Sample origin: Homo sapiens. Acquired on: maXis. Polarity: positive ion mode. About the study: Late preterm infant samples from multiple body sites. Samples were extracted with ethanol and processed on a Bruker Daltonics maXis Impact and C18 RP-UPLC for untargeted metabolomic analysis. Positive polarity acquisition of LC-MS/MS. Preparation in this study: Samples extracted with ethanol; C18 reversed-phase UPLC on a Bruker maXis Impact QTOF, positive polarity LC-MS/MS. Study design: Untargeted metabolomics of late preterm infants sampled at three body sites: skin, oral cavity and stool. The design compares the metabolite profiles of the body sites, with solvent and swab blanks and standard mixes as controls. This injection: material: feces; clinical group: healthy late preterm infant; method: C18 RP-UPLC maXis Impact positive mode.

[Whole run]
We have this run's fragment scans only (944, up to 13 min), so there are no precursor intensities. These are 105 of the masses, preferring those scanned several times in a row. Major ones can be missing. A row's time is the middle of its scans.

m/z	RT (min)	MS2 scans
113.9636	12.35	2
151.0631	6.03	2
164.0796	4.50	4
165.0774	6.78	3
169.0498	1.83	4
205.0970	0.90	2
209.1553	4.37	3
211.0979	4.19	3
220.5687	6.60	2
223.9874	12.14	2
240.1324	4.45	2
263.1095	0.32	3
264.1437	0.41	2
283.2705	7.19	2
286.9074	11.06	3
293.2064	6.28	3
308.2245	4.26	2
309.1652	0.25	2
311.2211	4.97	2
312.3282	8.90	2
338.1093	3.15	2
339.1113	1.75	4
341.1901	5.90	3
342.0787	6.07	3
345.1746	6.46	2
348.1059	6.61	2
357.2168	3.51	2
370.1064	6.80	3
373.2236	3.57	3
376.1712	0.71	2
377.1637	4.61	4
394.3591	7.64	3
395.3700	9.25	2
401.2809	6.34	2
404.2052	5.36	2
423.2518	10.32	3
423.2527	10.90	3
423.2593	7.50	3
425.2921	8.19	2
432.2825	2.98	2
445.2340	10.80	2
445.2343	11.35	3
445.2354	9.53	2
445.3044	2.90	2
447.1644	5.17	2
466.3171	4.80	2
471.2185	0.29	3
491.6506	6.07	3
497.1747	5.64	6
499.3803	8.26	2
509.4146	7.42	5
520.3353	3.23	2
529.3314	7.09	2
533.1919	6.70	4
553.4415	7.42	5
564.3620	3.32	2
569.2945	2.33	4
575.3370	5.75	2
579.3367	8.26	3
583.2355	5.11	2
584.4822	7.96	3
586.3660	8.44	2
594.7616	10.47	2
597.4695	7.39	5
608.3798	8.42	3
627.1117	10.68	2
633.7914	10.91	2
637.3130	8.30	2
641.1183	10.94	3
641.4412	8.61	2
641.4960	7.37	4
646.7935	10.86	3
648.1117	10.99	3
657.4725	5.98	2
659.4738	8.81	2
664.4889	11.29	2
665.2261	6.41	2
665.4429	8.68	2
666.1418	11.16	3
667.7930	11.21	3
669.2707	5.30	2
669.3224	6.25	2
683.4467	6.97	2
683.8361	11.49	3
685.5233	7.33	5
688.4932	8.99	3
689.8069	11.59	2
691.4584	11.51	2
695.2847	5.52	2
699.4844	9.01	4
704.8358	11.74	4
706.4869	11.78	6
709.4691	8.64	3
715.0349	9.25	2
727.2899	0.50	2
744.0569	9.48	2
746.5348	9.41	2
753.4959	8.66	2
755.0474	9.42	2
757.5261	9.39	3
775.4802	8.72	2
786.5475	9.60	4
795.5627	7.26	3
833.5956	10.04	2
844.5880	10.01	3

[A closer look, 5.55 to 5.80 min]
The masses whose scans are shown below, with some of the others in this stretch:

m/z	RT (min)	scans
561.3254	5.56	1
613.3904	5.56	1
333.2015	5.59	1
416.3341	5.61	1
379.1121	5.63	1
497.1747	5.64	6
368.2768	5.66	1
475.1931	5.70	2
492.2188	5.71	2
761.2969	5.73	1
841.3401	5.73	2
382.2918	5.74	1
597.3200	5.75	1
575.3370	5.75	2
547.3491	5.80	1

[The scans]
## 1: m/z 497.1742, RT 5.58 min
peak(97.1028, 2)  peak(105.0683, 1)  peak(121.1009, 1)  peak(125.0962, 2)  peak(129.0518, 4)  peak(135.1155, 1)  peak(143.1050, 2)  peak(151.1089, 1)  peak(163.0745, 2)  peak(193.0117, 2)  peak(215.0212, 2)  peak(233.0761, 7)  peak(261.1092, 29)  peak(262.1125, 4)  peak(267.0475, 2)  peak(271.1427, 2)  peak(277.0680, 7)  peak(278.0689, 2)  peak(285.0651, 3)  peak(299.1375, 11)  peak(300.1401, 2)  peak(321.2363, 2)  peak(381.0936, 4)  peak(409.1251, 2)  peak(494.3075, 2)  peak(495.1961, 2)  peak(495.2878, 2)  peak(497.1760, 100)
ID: C25H30NaO9+; most likely C25H30O9 as [M+Na]+. No structure assigned. Class: Benzene and substituted derivatives. This scan alone may not settle the call.
Assigned peaks:
m/z 497.1760 C25H30NaO9+ precursor
m/z 381.0936 C19H18NaO7+
m/z 299.1375 C11H23O9+
m/z 277.0680 C12H14NaO6+
m/z 271.1427 C10H23O8+
m/z 261.1092 C13H18NaO4+
m/z 215.0212 C8H7O7+
m/z 151.1089 C8H16NaO+
m/z 129.0518 C4H10NaO3+
m/z 125.0962 C8H13O+
m/z 97.1028 C7H13+

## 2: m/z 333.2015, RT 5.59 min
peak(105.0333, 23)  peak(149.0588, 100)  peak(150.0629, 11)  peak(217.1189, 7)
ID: Ion formula probably C18H30NaO4+. This ion alone may not settle the call.
Assigned peaks:
m/z 217.1189 C12H18NaO2+
m/z 105.0333 C7H5O+

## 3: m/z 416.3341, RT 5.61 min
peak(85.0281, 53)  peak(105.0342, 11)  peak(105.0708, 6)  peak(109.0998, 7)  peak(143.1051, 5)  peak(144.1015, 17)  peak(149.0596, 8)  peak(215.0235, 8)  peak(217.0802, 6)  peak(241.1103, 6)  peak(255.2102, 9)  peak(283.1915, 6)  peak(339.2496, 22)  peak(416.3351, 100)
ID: C23H46NO5+; most likely C23H45NO5 as [M+H]+. No structure assigned. Class: Fatty Acyls. This scan alone may not settle the call.
Assigned peaks:
m/z 416.3351 C23H46NO5+ precursor
m/z 149.0596 C9H9O2+
m/z 144.1015 C7H14NO2+
m/z 109.0998 C8H13+
m/z 105.0708 C8H9+
m/z 105.0342 C7H5O+
m/z 85.0281 C4H5O2+

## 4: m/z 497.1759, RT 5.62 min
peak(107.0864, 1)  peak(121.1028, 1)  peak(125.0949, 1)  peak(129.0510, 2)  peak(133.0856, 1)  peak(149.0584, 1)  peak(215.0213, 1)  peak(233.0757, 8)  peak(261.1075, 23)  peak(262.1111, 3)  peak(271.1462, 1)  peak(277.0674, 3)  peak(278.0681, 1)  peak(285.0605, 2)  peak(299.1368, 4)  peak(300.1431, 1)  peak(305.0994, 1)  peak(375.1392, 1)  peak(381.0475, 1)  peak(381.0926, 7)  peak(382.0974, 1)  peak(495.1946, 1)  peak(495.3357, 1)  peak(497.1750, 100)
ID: C25H30NaO9+; most likely C25H30O9 as [M+Na]+. No structure assigned. Class: Benzene and substituted derivatives.
Assigned peaks:
m/z 497.1750 C25H30NaO9+ precursor
m/z 381.0926 C19H18NaO7+
m/z 375.1392 C18H24NaO7+
m/z 299.1368 C11H23O9+
m/z 277.0674 C12H14NaO6+
m/z 261.1075 C13H18NaO4+
m/z 215.0213 C8H7O7+
m/z 133.0856 C6H13O3+
m/z 129.0510 C4H10NaO3+
m/z 121.1028 C9H13+
m/z 107.0864 C8H11+

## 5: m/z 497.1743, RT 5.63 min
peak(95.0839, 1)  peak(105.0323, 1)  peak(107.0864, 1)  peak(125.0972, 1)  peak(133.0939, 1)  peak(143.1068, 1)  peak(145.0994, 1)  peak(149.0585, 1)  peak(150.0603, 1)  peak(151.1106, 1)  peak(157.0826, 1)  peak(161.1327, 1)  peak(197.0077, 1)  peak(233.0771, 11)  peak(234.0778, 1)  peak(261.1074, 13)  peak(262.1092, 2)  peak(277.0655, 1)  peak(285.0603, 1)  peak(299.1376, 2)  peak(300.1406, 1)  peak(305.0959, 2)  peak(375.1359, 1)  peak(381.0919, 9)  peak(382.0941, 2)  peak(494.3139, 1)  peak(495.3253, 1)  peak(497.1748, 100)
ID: C25H30NaO9+; most likely C25H30O9 as [M+Na]+. No structure assigned. Class: Benzene and substituted derivatives. This scan alone may not settle the call.
Assigned peaks:
m/z 497.1748 C25H30NaO9+ precursor
m/z 381.0919 C19H18NaO7+
m/z 299.1376 C11H23O9+
m/z 233.0771 C11H14NaO4+
m/z 161.1327 C12H17+
m/z 157.0826 C6H14NaO3+
m/z 143.1068 C8H15O2+
m/z 125.0972 C8H13O+
m/z 107.0864 C8H11+

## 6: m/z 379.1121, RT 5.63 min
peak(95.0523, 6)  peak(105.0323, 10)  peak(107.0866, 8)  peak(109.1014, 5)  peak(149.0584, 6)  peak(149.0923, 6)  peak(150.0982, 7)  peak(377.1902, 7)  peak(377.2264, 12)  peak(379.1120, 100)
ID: Ion formula probably C20H20NaO6+. This scan alone may not settle the call.
Assigned peaks:
m/z 379.1120 C20H20NaO6+ precursor
m/z 149.0923 C8H14NaO+
m/z 109.1014 C8H13+
m/z 107.0866 C8H11+

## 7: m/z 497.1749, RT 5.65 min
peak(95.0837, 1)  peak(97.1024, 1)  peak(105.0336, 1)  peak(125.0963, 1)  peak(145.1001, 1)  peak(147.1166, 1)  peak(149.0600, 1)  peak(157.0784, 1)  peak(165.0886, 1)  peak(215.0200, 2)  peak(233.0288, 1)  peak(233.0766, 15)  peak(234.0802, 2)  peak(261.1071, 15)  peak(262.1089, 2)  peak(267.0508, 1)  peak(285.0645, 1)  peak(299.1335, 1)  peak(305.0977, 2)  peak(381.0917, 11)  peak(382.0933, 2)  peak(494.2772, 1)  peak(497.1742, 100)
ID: Ion formula probably C25H30NaO9+. This scan alone may not settle the call.
Assigned peaks:
m/z 497.1742 C25H30NaO9+ precursor
m/z 381.0917 C19H18NaO7+
m/z 305.0977 C14H18NaO6+
m/z 299.1335 C11H23O9+
m/z 285.0645 C12H13O8+
m/z 233.0766 C11H14NaO4+
m/z 215.0200 C8H7O7+
m/z 165.0886 C8H14NaO2+
m/z 149.0600 C9H9O2+
m/z 125.0963 C8H13O+
m/z 105.0336 C7H5O+
m/z 97.1024 C7H13+

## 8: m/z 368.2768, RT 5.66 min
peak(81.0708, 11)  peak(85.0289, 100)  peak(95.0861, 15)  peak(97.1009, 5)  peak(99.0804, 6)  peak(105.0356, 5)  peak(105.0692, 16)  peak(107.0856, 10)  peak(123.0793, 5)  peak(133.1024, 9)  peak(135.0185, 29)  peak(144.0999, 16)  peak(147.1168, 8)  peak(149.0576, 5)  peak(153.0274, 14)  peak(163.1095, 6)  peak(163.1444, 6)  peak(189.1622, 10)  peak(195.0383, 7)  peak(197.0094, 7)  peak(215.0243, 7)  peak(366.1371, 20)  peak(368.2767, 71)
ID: Composition C21H38NO4+; not identified further. This scan alone may not settle the call.
Assigned peaks:
m/z 368.2767 C21H38NO4+ precursor
m/z 189.1622 C14H21+
m/z 147.1168 C11H15+
m/z 133.1024 C10H13+
m/z 123.0793 C8H11O+
m/z 107.0856 C8H11+
m/z 105.0692 C8H9+
m/z 105.0356 C7H5O+
m/z 99.0804 C6H11O+
m/z 97.1009 C7H13+
m/z 95.0861 C7H11+
m/z 85.0289 C4H5O2+
m/z 81.0708 C6H9+

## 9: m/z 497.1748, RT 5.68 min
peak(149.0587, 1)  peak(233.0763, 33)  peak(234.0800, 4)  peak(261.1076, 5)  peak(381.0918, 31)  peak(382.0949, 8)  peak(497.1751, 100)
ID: Composition C25H30NaO9+; not identified further. This scan alone may not settle the call.

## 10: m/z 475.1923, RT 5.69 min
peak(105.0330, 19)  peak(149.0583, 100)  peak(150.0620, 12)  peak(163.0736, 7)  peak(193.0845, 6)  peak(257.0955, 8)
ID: Elutes with scan 1, and together they fit one molecule, C25H30O9, as [M+Na]+ there and [M+H]+ here. So this ion is probably C25H31O9+.
Assigned peaks:
m/z 257.0955 C19H13O+
m/z 193.0845 C11H13O3+
m/z 149.0583 C9H9O2+
m/z 105.0330 C7H5O+

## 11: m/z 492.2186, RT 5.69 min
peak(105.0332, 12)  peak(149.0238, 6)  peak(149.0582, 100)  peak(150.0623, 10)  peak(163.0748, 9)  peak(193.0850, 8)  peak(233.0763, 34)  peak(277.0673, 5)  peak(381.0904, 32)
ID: Comes out with scan 1, and together they fit one molecule, C25H30O9, as [M+Na]+ there and [M+NH4]+ here. The ion is then C25H34NO9+.

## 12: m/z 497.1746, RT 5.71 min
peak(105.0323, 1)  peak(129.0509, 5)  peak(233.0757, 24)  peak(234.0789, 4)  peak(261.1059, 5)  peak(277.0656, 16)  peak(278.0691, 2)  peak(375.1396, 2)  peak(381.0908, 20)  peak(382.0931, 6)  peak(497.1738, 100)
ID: Ion formula probably C25H30NaO9+. This scan alone may not settle the call.

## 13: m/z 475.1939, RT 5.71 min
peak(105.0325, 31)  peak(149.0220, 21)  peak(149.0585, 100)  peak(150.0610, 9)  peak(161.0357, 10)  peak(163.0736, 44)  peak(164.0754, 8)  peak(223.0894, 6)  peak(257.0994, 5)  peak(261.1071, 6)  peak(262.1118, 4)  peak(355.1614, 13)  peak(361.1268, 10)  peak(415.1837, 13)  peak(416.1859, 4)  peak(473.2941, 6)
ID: Comes out with scan 1, and the two masses fit one molecule, C25H30O9, as [M+Na]+ there and [M+H]+ here. That would make the ion C25H31O9+.
Assigned peaks:
m/z 361.1268 C19H21O7+
m/z 257.0994 C19H13O+
m/z 149.0585 C9H9O2+
m/z 149.0220 C8H5O3+
m/z 105.0325 C7H5O+

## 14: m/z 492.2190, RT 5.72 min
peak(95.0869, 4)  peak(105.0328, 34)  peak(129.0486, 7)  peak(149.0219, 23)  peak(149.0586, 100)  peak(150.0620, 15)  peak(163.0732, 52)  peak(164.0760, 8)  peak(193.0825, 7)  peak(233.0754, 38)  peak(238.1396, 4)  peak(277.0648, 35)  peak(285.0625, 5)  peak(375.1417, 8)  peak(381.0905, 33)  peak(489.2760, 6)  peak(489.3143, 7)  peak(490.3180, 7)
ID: Comes out with scan 1, and together they fit one molecule, C25H30O9, as [M+Na]+ there and [M+NH4]+ here. The ion is then C25H34NO9+.

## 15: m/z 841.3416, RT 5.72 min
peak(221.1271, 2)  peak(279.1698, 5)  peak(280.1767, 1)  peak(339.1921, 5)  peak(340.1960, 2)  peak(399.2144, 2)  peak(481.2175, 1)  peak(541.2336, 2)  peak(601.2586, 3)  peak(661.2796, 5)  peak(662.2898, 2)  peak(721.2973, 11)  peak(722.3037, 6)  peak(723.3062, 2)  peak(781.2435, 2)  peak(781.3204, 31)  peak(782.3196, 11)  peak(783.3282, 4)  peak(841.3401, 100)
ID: Mass differences fit C2H4O2 to 781.3204, C6H12O6 to 661.2796. Formula: undetermined. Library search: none.

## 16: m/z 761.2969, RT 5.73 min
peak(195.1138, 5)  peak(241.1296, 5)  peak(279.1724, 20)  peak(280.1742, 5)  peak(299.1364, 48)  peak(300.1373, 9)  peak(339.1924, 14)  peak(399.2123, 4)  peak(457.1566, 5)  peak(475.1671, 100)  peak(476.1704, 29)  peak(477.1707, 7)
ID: C39H45N4O12+; most likely C39H44N4O12 as [M+H]+. No structure assigned. Class: Tetrapyrroles and derivatives.
Possible structures for C39H44N4O12 [M+H]+ (probability):
Bilirubin glucuronide, C=CC1=C(C)C(=Cc2[nH]c(Cc3[nH]c(C=C4NC(=O)C(C)=C4C=C)c(C)c3CCC(=O)O)c(CCC(=O)OC3OC(C(=O)O)C(O)C(O)C3O)c2C)NC1=O: 0.22
mono(glucosyluronic acid)bilirubin, C=CC1=C(C)C(=Cc2[nH]c(Cc3[nH]c(C=C4NC(=O)C(C)=C4C=C)c(C)c3CCC(=O)OC3OC(C(=O)O)C(O)C(O)C3O)c(CCC(=O)O)c2C)NC1=O: 0.13
C=CC1=C(C)C(=Cc2[nH]c(Cc3[nH]c(C=C4NC(=O)C(C)=C4C=C)c(C)c3CCC(=O)O)c(CCC(=O)OC3C(O)OC(C(=O)O)C(O)C3O)c2C)NC1=O: 0.12
C=CC1=C(C)C(=Cc2[nH]c(Cc3[nH]c(C=C4NC(=O)C(C)=C4C=C)c(C)c3CCC(=O)OC3C(O)C(O)OC(C(=O)O)C3O)c(CCC(=O)O)c2C)NC1=O: 0.04
C=CC1=C(C)C(=Cc2[nH]c(Cc3[nH]c(C=C4NC(=O)C(C)=C4C=C)c(C)c3CCC(=O)O)c(CCC(=O)OC3C(O)C(O)OC(C(=O)O)C3O)c2C)NC1=O: 0.03
none of these: 0.46
Assigned peaks:
m/z 195.1138 C10H15N2O2+

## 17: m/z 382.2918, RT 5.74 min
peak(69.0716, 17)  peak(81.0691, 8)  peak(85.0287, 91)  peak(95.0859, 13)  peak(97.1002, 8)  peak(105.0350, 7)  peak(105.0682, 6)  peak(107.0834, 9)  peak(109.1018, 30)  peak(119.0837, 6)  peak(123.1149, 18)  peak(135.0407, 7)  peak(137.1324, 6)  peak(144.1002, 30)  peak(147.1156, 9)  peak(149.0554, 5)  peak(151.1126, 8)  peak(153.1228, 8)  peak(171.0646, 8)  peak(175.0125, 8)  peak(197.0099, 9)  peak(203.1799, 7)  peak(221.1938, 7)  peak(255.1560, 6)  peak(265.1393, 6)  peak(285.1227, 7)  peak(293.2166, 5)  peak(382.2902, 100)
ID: Low-mass fragments fit 97.1002 C7H13+, 69.0716 C5H9+. Formula: undetermined. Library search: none.

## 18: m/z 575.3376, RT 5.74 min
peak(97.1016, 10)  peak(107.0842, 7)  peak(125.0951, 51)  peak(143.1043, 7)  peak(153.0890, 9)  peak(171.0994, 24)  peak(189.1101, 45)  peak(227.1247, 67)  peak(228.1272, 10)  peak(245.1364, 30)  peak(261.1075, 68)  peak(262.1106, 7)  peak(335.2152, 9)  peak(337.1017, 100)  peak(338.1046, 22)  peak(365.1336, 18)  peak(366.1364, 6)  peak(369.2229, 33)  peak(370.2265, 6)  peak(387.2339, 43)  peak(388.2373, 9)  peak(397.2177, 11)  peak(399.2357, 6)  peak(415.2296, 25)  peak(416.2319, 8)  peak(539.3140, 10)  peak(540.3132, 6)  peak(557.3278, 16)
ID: Ion formula probably C29H51O11+. This scan alone may not settle the call. Some main peaks are unassigned, so the spectrum may be mixed.

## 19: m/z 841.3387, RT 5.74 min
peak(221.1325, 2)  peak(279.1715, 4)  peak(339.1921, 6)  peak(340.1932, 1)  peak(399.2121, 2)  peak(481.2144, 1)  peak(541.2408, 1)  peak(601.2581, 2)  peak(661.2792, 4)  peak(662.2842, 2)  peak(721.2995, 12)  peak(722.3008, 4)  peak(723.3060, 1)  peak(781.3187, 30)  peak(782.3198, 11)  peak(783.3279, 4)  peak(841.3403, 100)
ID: Mass differences fit C2H4O2 to 781.3187, C6H12O6 to 661.2792. Formula: undetermined. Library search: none.

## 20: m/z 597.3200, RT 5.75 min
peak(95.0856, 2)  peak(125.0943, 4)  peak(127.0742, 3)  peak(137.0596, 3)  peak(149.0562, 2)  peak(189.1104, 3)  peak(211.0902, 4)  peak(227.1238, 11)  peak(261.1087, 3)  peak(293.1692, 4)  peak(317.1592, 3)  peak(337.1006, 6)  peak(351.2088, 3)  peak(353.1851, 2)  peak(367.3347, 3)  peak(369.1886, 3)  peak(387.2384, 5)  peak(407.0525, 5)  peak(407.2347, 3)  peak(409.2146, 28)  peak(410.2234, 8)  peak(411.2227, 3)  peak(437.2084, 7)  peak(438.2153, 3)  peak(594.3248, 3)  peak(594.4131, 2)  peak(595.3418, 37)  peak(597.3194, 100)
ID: Composition C29H50NaO11+; not identified further. This scan alone may not settle the call.

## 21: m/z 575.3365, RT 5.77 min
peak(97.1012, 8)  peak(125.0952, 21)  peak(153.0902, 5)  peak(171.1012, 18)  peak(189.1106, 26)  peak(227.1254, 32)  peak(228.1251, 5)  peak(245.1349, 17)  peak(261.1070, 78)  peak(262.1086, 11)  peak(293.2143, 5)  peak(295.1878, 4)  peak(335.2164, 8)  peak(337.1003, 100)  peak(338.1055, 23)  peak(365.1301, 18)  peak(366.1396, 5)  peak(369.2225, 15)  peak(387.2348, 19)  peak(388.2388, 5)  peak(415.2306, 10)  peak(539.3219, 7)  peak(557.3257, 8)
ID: Ion formula probably C29H51O11+. Some main peaks are unassigned, so the spectrum may be mixed.

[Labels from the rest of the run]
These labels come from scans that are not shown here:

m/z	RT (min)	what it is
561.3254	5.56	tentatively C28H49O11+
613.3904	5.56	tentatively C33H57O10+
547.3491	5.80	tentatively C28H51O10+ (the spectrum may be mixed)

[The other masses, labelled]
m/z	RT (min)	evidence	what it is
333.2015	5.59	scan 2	tentatively C18H30NaO4+
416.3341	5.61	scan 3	probably C23H45NO5 [M+H]+
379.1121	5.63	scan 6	tentatively C20H20NaO6+
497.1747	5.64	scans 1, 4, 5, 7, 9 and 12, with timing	probably [M+Na]+ of the molecule that gives 475.1931 (C25H30O9)
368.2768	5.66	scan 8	probably C21H38NO4+
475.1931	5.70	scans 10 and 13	probably C25H30O9 [M+H]+
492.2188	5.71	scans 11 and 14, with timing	probably [M+NH4]+ of the molecule that gives 475.1931 (C25H30O9)
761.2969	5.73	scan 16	probably C39H44N4O12 [M+H]+
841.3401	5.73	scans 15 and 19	unknown
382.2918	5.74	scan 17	unknown
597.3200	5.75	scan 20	probably C29H50NaO11+
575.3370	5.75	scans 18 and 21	tentatively C29H51O11+ (the spectrum may be mixed)

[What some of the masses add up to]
- At 5.70 min, 3 masses probably come from one molecule, C25H30O9: 475.1931 [M+H]+, 497.1747 [M+Na]+ and 492.2188 [M+NH4]+.